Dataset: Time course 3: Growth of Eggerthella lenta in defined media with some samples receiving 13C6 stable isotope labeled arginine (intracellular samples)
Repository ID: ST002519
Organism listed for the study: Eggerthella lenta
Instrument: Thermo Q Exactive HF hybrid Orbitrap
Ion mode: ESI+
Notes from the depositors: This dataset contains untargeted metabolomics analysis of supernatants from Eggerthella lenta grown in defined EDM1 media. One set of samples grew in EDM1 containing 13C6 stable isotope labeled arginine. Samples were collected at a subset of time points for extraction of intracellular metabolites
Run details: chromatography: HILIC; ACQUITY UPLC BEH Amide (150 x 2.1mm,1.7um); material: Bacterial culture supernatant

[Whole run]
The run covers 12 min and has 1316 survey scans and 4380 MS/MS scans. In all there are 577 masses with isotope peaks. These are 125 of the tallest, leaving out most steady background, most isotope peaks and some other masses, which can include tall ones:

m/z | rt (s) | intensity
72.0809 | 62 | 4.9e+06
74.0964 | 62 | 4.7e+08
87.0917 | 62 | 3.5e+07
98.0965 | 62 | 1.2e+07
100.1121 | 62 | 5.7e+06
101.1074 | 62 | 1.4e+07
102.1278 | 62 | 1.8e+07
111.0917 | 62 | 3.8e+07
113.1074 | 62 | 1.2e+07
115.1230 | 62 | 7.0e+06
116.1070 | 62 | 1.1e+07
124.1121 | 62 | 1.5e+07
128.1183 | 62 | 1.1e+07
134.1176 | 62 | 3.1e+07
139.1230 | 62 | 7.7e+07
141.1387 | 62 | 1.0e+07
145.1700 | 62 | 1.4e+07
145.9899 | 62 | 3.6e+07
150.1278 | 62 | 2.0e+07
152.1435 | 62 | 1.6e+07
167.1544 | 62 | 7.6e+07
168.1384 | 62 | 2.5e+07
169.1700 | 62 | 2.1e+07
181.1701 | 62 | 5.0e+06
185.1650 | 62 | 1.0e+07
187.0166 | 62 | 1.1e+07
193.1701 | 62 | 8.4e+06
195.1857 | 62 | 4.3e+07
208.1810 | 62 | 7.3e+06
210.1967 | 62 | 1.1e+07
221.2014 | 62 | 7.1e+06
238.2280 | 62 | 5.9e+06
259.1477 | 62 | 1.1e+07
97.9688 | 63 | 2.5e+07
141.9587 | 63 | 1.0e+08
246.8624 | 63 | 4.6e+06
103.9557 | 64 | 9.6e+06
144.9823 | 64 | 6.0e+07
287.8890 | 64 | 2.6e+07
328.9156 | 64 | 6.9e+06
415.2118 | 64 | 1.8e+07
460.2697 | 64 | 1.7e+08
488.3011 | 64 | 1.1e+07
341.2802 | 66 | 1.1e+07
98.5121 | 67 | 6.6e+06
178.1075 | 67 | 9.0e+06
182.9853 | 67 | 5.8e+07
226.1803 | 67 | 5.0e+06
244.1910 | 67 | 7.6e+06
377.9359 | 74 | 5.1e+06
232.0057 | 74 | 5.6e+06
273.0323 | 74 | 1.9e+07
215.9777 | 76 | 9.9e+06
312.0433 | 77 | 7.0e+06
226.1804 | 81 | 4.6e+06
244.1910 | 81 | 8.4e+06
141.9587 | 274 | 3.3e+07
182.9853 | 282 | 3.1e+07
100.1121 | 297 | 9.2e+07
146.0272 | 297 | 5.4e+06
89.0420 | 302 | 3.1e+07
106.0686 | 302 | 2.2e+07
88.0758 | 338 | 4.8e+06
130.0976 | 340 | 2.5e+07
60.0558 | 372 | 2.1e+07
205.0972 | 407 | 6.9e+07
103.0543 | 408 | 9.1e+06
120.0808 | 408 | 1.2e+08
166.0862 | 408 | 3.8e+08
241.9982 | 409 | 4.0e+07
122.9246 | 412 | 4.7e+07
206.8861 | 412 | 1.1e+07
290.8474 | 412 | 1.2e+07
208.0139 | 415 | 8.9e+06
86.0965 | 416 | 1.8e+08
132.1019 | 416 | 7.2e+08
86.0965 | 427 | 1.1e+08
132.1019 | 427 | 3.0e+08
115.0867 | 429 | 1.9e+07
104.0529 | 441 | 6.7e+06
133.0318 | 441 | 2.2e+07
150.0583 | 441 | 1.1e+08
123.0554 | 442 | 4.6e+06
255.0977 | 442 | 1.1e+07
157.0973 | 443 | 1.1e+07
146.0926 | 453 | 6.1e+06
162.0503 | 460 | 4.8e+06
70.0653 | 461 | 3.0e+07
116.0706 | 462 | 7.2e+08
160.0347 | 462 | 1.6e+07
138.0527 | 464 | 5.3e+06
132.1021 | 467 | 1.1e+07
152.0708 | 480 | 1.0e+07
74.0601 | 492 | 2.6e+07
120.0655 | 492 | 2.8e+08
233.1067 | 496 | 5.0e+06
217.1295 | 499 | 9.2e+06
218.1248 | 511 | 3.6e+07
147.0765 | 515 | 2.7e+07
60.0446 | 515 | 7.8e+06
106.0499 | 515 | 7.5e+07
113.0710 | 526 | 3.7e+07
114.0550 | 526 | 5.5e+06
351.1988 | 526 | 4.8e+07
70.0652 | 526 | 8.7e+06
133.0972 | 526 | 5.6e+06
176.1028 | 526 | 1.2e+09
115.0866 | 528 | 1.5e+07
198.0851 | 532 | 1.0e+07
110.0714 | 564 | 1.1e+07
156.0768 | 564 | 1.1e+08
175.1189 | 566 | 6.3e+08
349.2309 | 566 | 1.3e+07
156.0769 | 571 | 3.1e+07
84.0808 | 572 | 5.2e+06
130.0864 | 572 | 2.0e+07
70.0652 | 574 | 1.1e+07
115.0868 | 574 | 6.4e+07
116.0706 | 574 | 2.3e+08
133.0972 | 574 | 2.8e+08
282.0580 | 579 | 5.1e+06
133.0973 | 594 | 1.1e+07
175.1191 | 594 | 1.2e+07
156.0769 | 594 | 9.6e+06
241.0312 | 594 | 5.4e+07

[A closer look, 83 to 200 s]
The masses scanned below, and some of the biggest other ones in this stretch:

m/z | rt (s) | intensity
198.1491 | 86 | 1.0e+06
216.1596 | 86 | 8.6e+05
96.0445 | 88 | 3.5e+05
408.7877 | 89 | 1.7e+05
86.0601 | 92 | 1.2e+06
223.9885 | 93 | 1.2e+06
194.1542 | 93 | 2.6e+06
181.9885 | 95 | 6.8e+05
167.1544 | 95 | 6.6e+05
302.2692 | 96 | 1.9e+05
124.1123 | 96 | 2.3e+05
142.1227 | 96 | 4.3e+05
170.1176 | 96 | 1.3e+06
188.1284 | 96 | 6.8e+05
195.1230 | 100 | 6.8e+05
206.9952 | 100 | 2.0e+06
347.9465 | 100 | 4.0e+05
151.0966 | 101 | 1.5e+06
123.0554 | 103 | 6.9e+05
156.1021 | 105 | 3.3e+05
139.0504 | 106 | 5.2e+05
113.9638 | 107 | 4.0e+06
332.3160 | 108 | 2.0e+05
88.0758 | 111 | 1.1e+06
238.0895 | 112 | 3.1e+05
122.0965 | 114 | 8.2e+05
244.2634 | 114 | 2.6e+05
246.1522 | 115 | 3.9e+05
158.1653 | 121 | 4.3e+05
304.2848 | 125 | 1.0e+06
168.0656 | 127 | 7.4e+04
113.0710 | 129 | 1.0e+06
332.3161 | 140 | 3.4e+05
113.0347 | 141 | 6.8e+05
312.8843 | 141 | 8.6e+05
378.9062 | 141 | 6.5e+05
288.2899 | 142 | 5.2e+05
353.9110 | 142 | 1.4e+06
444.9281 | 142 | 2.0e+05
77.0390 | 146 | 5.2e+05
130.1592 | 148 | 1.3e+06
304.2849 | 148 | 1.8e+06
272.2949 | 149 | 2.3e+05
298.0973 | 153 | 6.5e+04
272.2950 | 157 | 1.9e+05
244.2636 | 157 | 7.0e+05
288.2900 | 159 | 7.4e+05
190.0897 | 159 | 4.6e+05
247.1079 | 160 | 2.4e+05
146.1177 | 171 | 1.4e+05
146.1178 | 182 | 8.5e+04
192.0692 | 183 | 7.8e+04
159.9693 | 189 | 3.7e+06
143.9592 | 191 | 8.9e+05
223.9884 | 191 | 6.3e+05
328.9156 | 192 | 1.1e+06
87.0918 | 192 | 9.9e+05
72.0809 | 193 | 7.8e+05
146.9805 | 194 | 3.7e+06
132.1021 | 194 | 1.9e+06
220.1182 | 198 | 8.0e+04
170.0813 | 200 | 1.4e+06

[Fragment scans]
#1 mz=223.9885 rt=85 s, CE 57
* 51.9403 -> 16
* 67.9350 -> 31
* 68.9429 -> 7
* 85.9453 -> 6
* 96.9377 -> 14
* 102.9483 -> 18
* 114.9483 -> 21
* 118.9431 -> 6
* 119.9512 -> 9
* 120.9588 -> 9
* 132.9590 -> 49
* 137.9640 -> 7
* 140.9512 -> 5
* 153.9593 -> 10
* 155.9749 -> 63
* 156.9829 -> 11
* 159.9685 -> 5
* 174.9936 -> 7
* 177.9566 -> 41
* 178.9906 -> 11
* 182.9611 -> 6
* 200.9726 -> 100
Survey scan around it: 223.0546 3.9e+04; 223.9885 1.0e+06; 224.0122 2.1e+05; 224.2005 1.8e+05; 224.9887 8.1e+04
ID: Reads as inorganic or metal-containing ion. (p = 0.80)

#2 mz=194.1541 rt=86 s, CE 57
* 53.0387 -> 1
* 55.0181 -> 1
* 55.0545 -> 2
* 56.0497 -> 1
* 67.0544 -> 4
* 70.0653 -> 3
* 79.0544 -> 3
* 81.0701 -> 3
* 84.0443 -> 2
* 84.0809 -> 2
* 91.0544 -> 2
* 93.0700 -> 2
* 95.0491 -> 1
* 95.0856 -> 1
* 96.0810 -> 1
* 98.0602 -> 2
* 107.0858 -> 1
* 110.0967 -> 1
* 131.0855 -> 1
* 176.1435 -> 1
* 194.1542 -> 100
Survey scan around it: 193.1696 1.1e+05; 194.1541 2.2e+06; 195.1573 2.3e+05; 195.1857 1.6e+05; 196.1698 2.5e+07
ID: The ion is C12H20NO+. (p = 1.00).
Peak assignments:
- m/z 194.1542 C12H20NO+ precursor
- m/z 176.1435 C12H18N+
- m/z 131.0855 C10H11+
- m/z 110.0967 C7H12N+
- m/z 107.0858 C8H11+
- m/z 98.0602 C5H8NO+
- m/z 96.0810 C6H10N+
- m/z 95.0856 C7H11+
- m/z 95.0491 C6H7O+
- m/z 93.0700 C7H9+
- m/z 91.0544 C7H7+
- m/z 84.0809 C5H10N+
- m/z 84.0443 C4H6NO+
- m/z 81.0701 C6H9+
- m/z 79.0544 C6H7+
- m/z 70.0653 C4H8N+
- m/z 67.0544 C5H7+
- m/z 56.0497 C3H6N+
- m/z 55.0545 C4H7+
- m/z 55.0181 C3H3O+
- m/z 53.0387 C4H5+

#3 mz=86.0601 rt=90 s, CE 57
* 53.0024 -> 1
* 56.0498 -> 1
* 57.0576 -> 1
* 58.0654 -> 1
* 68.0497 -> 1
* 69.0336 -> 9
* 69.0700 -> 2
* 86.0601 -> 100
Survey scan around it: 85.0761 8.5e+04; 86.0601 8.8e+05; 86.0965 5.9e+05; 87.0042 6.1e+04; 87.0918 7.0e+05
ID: The ion is C4H8NO+. (p = 1.00).
Peak assignments:
- m/z 86.0601 C4H8NO+ precursor
- m/z 69.0336 C4H5O+
- m/z 68.0497 C4H6N+
- m/z 58.0654 C3H8N+
- m/z 56.0498 C3H6N+

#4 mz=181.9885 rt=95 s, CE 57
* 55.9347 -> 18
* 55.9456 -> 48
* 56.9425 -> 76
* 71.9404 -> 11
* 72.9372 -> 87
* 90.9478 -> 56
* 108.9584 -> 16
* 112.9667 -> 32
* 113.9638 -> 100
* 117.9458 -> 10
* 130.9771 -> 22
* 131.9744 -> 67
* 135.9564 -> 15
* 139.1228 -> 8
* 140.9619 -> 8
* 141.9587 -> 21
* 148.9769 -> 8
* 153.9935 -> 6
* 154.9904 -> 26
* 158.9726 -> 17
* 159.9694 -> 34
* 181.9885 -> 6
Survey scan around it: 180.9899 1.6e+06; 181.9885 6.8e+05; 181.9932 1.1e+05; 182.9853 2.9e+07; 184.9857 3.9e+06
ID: Reads as inorganic or metal-containing ion. (p = 0.80)

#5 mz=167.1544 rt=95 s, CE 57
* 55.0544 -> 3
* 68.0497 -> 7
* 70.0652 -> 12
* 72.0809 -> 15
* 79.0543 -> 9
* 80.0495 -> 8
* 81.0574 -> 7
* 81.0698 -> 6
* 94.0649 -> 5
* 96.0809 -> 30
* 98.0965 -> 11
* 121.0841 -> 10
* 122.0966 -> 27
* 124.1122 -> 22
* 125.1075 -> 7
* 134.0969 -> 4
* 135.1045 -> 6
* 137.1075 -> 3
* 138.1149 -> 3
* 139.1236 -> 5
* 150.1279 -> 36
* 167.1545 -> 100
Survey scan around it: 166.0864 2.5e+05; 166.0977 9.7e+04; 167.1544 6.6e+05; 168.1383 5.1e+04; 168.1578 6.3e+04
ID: The ion is C10H19N2+. (p = 0.99).
Peak assignments:
- m/z 167.1545 C10H19N2+ precursor
- m/z 150.1279 C10H16N+
- m/z 139.1236 C8H15N2+
- m/z 137.1075 C8H13N2+
- m/z 135.1045 C9H13N+•
- m/z 125.1075 C7H13N2+
- m/z 124.1122 C8H14N+
- m/z 122.0966 C8H12N+
- m/z 98.0965 C6H12N+
- m/z 96.0809 C6H10N+
- m/z 94.0649 C6H8N+
- m/z 81.0698 C6H9+
- m/z 80.0495 C5H6N+
- m/z 79.0543 C6H7+
- m/z 72.0809 C4H10N+
- m/z 70.0652 C4H8N+
- m/z 68.0497 C4H6N+
- m/z 55.0544 C4H7+

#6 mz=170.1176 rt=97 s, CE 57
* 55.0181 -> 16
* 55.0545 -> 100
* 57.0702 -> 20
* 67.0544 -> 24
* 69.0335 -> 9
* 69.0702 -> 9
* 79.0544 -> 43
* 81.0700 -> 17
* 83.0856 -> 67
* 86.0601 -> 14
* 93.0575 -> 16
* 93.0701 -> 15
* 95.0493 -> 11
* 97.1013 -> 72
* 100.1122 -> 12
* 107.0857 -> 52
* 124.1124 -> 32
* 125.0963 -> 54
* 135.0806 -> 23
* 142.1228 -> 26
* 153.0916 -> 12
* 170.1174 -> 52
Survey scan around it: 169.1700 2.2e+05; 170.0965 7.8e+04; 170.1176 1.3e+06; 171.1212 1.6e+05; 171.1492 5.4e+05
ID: Level 3: related to the [M+H-H2O]+ ion of Azelaic acid, O=C(O)CCCCCCCC(=O)O, with +HN -O (-0.9840 Da). That gives C9H16NO2+. Reads as O replaced by NH (such as acid to amide). Treat the relationship as a lead only.
Peak assignments:
- m/z 170.1174 C9H16NO2+ precursor
- m/z 135.0806 C9H11O+
- m/z 125.0963 C8H13O+
- m/z 124.1124 C8H14N+
- m/z 107.0857 C8H11+
- m/z 100.1122 C6H14N+
- m/z 97.1013 C7H13+
- m/z 93.0701 C7H9+
- m/z 86.0601 C4H8NO+
- m/z 83.0856 C6H11+
- m/z 81.0700 C6H9+
- m/z 79.0544 C6H7+
- m/z 69.0702 C5H9+
- m/z 69.0335 C4H5O+
- m/z 67.0544 C5H7+
- m/z 55.0545 C4H7+
- m/z 55.0181 C3H3O+

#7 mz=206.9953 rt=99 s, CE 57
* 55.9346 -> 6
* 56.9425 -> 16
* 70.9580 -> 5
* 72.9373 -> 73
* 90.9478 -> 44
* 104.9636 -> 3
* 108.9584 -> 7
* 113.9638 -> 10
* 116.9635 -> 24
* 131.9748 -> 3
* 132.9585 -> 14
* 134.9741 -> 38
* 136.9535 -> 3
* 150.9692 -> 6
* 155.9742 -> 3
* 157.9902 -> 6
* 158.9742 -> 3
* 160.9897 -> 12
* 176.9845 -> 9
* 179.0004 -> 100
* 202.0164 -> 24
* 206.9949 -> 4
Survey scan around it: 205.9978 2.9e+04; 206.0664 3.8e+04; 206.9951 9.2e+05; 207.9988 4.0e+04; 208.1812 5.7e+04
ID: Reads as inorganic or metal-containing ion. (p = 0.80)

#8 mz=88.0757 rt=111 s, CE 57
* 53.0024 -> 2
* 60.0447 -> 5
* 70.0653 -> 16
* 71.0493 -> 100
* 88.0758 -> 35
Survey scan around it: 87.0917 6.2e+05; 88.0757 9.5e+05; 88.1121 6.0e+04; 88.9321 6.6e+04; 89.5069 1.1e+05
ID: [M+H]+ of C4H9NO, probably 4-Aminobutanal, NCCCC=O. (p = 0.73).
Peak assignments:
- m/z 88.0758 C4H10NO+ precursor
- m/z 71.0493 C4H7O+
- m/z 70.0653 C4H8N+
- m/z 60.0447 C2H6NO+
Ranked candidates for C4H9NO [M+H]+:
- 73% 4-Aminobutanal, NCCCC=O
- 4% Butyramide, CCCC(N)=O
- 23% not listed

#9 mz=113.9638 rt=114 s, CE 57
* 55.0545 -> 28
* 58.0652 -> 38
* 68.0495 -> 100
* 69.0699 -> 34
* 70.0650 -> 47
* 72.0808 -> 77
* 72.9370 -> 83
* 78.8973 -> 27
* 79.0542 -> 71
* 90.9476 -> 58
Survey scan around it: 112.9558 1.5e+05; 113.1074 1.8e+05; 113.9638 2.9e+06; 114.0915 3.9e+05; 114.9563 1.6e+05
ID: Likely iron adduct ion: FeC2H4NO+. This scan alone may not settle the call. (p = 0.95)

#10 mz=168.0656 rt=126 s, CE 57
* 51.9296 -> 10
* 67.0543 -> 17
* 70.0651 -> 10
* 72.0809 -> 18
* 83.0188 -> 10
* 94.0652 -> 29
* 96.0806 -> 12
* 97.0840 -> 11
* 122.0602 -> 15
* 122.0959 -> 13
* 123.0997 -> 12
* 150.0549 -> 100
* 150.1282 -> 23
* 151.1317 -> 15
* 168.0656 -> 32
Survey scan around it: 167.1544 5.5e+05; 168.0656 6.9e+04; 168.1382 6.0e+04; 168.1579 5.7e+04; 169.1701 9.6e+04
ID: Ion C8H10NO3+, likely [M+H]+ of C8H9NO3; structure open. (p = 0.90) The spectrum may be mixed.
Peak assignments:
- m/z 168.0656 C8H10NO3+ precursor
- m/z 150.0549 C8H8NO2+
- m/z 122.0602 C7H8NO+
- m/z 96.0806 C6H10N+
- m/z 94.0652 C6H8N+
- m/z 70.0651 C4H8N+
- m/z 67.0543 C5H7+
Ranked candidates for C8H9NO3 [M+H]+:
- 26% Pyridoxal, Cc1ncc(CO)c(C=O)c1O
- 74% not listed

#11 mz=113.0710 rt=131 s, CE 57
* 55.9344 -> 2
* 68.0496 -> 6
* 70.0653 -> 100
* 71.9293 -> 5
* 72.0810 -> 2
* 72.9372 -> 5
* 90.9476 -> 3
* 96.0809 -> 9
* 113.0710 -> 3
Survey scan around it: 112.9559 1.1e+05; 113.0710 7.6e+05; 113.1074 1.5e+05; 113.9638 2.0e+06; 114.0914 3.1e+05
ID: Ion formula probably C5H9N2O+. (p = 0.70).
Peak assignments:
- m/z 113.0710 C5H9N2O+ precursor
- m/z 70.0653 C4H8N+
- m/z 68.0496 C4H6N+
Ranked candidates for C5H8N2O [M+H]+:
- 32% 4,5-dimethyl-1,5-dihydroimidazol-2-one, CC1=NC(=O)NC1C
- 3% 4-methyl-3,4-dihydro-1H-pyrimidin-2-one, CC1C=CNC(=O)N1
- 65% not listed

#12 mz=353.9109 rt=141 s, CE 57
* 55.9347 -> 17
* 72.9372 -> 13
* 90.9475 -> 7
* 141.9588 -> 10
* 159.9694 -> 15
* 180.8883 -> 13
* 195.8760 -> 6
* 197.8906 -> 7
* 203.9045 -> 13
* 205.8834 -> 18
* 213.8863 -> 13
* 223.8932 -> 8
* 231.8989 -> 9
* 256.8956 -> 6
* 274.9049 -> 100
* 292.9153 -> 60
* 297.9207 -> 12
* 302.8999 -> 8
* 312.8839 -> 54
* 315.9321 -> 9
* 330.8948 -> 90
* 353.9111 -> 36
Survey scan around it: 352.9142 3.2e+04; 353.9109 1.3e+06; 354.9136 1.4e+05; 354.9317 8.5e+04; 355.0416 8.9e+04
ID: Reads as inorganic or metal-containing ion. (p = 0.80)

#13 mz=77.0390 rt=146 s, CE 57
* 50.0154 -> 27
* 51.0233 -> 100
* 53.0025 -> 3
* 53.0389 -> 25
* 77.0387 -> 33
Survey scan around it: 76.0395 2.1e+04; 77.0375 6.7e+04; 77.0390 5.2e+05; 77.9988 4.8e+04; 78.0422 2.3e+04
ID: [M+H-H2O]+ of C6H6O; best candidate, uncertain: Phenol, Oc1ccccc1. (p = 0.61).
Peak assignments:
- m/z 77.0387 C6H5+ precursor
- m/z 51.0233 C4H3+
- m/z 50.0154 C4H2+•
Ranked candidates for C6H6O [M+H-H2O]+:
- 61% Phenol, Oc1ccccc1
- 39% not listed

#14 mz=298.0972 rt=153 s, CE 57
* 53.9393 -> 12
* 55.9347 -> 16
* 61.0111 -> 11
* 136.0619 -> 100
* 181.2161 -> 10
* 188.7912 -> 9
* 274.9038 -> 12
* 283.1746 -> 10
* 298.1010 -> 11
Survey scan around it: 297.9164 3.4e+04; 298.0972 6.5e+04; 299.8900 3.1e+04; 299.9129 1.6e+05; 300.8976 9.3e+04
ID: [M+H]+ of C11H15N5O3S; a weak lead is 5'-methylthioadenosine, CSCC1OC(n2cnc3c(N)ncnc32)C(O)C1O or something close to it. (p = 0.53).
Peak assignments:
- m/z 136.0619 C5H6N5+
- m/z 61.0111 C2H5S+
Ranked candidates for C11H15N5O3S [M+H]+:
- 33% 5'-methylthioadenosine, CSCC1OC(n2cnc3c(N)ncnc32)C(O)C1O
- 67% not listed

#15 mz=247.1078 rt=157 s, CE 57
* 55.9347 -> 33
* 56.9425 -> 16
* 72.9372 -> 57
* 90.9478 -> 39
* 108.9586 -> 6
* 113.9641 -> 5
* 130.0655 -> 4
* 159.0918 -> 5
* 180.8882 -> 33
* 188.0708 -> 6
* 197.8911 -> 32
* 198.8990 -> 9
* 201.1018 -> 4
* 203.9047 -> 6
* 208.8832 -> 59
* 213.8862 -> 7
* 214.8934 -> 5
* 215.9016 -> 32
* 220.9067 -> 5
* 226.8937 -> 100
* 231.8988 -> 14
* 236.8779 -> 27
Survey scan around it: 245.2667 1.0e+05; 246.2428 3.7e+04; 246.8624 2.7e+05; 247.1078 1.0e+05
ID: Reads as inorganic or metal-containing ion. (p = 0.80) The spectrum may be mixed.

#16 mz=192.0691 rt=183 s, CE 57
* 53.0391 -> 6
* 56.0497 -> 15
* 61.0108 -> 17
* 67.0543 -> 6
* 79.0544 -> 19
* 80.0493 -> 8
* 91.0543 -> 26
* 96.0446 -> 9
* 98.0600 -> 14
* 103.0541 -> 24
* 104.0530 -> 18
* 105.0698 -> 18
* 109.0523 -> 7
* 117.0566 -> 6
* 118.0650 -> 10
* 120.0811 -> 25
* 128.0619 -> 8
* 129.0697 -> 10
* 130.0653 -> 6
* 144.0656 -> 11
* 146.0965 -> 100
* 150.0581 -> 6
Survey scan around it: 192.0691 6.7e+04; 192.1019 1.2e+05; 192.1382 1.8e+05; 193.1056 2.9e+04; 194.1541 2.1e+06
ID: Ion formula probably C7H14NO3S+. This spectrum alone may not be enough to confirm it. The spectrum may be mixed.

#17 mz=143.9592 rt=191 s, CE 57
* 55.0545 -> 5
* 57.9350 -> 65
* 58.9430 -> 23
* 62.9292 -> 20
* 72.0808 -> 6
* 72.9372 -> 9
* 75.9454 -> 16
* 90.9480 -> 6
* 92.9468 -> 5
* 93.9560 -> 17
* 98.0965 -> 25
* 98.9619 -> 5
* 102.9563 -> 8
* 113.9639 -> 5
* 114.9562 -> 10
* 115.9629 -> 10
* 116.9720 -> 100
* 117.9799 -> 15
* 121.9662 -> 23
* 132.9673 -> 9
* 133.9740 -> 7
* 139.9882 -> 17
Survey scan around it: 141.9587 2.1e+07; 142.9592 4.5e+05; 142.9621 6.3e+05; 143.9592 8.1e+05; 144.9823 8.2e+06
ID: Reads as inorganic or metal-containing ion. (p = 0.80)

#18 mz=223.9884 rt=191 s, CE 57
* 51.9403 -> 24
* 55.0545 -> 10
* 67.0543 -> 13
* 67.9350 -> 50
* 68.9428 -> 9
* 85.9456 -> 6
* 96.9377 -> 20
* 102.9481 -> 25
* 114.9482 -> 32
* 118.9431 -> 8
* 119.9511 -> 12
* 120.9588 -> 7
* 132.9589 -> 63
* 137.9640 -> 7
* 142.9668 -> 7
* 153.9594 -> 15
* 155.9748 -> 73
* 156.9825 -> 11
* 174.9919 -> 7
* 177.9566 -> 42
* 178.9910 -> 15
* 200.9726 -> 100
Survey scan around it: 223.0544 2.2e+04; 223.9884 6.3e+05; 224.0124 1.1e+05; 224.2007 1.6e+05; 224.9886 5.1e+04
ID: Reads as inorganic or metal-containing ion. (p = 0.80)

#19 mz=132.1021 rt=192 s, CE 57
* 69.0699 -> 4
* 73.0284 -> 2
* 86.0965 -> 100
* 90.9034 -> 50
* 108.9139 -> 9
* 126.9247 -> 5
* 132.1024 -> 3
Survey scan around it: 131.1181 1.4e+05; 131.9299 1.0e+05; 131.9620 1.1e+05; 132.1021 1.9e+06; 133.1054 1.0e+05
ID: [M+H]+ of C6H13NO2; a weak lead is Leucine, CC(C)CC(N)C(=O)O or something close to it. (p = 0.55). Likely class: Carboxylic acids and derivatives.
Peak assignments:
- m/z 132.1024 C6H14NO2+ precursor
- m/z 86.0965 C5H12N+
- m/z 69.0699 C5H9+

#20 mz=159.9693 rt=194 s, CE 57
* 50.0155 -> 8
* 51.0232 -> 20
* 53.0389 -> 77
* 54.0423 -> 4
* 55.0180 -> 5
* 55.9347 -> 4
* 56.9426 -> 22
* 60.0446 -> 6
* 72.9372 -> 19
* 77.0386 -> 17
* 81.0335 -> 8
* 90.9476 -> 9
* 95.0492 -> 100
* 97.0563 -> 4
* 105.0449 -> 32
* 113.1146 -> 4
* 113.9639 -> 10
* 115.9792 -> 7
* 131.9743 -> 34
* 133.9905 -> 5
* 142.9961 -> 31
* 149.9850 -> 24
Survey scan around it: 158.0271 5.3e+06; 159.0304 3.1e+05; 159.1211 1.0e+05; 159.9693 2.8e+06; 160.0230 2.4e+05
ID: Neutral losses: CO to 131.9743.

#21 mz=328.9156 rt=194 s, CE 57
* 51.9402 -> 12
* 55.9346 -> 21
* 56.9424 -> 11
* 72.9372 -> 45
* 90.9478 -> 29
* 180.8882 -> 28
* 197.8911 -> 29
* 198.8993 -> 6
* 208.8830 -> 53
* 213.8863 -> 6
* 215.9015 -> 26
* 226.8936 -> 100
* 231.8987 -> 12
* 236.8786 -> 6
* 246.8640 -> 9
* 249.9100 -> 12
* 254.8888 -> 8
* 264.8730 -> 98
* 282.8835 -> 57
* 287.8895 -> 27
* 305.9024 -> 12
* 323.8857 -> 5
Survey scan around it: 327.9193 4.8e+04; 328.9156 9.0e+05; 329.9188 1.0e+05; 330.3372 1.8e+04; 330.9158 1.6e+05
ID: Reads as inorganic or metal-containing ion. (p = 0.80)

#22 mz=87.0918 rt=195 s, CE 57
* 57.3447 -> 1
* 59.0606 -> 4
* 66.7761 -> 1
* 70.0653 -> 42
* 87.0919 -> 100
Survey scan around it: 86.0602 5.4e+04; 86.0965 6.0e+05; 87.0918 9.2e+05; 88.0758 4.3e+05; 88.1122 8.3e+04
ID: [M+H]+ of C4H10N2; best candidate, uncertain: Piperazine, C1CNCCN1. (p = 0.69).
Peak assignments:
- m/z 87.0919 C4H11N2+ precursor
- m/z 70.0653 C4H8N+
- m/z 59.0606 C2H7N2+
Ranked candidates for C4H10N2 [M+H]+:
- 69% Piperazine, C1CNCCN1
- 4% pyrrolidin-3-amine, NC1CCNC1
- 27% not listed

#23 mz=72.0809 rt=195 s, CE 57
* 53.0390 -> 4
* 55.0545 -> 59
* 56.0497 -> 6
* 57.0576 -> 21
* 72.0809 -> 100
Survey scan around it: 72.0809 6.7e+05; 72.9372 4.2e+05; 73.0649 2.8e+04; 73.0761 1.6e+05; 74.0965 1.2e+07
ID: Ion C4H10N+, likely [M+H]+ of C4H9N; structure open. (p = 0.92).
Peak assignments:
- m/z 72.0809 C4H10N+ precursor
- m/z 56.0497 C3H6N+
- m/z 55.0545 C4H7+
Ranked candidates:
- 42% Pyrrolidine, C1CCNC1 as [M+H]+
- 5% 1-amino-2-methylpropan-2-ol, CC(C)(O)CN as [M+H-H2O]+
- 53% not listed

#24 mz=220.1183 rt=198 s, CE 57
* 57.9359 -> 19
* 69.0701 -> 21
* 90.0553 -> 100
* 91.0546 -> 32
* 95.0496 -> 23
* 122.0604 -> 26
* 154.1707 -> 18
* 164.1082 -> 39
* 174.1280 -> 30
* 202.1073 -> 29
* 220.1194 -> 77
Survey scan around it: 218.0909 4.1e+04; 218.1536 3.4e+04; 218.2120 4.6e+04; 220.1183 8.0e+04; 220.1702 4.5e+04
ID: [M+H]+ of C9H17NO5; a weak lead is pantothenic acid, CC(C)(CO)C(O)C(=O)NCCC(=O)O or something close to it. (p = 0.62).
Peak assignments:
- m/z 220.1194 C9H18NO5+ precursor
- m/z 202.1073 C9H16NO4+
- m/z 122.0604 C7H8NO+
- m/z 95.0496 C6H7O+
- m/z 91.0546 C7H7+
- m/z 90.0553 C3H8NO2+
- m/z 69.0701 C5H9+
Ranked candidates for C9H17NO5 [M+H]+:
- 47% pantothenic acid, CC(C)(CO)C(O)C(=O)NCCC(=O)O
- 6% CC(C)(CO)C(O)C(=O)OCCC(N)=O
- 47% not listed

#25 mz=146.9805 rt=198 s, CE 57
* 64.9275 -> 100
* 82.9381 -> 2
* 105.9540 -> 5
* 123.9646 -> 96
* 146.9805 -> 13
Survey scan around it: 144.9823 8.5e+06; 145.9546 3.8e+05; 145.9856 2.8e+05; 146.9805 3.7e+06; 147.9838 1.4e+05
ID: Reads as inorganic or metal-containing ion. (p = 0.80)

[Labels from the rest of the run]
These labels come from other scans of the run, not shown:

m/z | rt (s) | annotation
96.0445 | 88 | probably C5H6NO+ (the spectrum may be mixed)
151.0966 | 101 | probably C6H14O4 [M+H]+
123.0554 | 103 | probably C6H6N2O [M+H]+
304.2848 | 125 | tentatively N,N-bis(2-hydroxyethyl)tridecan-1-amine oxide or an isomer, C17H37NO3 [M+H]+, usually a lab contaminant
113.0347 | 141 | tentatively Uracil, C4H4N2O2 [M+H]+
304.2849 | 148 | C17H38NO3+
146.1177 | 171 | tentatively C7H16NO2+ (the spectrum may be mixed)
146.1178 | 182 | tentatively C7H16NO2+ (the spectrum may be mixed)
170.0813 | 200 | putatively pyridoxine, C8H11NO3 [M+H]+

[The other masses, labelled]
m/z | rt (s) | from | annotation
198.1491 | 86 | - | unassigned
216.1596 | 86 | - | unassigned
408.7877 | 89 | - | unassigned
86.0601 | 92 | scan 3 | C4H8NO+
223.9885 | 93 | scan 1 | probably an inorganic or metal-containing ion
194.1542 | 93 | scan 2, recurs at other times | C12H20NO+ (perhaps background, or a peak's tail)
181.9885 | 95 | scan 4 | probably an inorganic or metal-containing ion
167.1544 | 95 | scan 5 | C10H19N2+
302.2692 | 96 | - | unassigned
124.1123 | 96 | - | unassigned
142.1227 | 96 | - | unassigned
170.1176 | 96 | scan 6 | C9H16NO2+
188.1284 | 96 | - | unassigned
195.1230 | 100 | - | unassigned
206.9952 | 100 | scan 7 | probably an inorganic or metal-containing ion
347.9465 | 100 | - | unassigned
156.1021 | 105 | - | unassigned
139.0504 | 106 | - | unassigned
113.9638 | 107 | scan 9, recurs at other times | probably an iron adduct ion (perhaps background, or a peak's tail)
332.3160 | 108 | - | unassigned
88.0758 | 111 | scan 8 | likely 4-Aminobutanal, C4H9NO [M+H]+
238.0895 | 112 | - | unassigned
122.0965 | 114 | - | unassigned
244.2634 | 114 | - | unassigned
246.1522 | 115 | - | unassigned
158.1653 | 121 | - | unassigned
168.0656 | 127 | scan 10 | probably C8H9NO3 [M+H]+ (the spectrum may be mixed)
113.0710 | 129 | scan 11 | tentatively C5H9N2O+
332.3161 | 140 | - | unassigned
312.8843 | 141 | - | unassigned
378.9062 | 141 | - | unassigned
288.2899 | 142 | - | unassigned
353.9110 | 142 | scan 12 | probably an inorganic or metal-containing ion
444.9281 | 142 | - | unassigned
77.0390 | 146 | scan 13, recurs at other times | tentatively Phenol, C6H6O [M+H-H2O]+ (perhaps background, or a peak's tail)
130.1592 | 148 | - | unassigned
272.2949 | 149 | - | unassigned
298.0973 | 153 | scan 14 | tentatively 5'-methylthioadenosine or an isomer, C11H15N5O3S [M+H]+
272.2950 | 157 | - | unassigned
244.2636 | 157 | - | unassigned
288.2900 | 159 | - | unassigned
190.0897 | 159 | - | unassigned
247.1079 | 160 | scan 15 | probably an inorganic or metal-containing ion
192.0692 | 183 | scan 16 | tentatively C7H14NO3S+ (the spectrum may be mixed)
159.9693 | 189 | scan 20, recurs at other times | unassigned (perhaps background, or a peak's tail)
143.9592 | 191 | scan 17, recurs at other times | probably an inorganic or metal-containing ion (perhaps background, or a peak's tail)
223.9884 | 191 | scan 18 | probably an inorganic or metal-containing ion
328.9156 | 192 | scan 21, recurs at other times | probably an inorganic or metal-containing ion (perhaps background, or a peak's tail)
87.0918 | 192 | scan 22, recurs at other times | tentatively Piperazine, C4H10N2 [M+H]+ (perhaps background, or a peak's tail)
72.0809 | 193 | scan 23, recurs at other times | probably C4H9N [M+H]+ (perhaps background, or a peak's tail)
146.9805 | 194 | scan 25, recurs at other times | probably an inorganic or metal-containing ion (perhaps background, or a peak's tail)
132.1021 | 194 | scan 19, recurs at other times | tentatively Leucine or an isomer, C6H13NO2 [M+H]+ (perhaps background, or a peak's tail)
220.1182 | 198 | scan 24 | tentatively pantothenic acid or an isomer, C9H17NO5 [M+H]+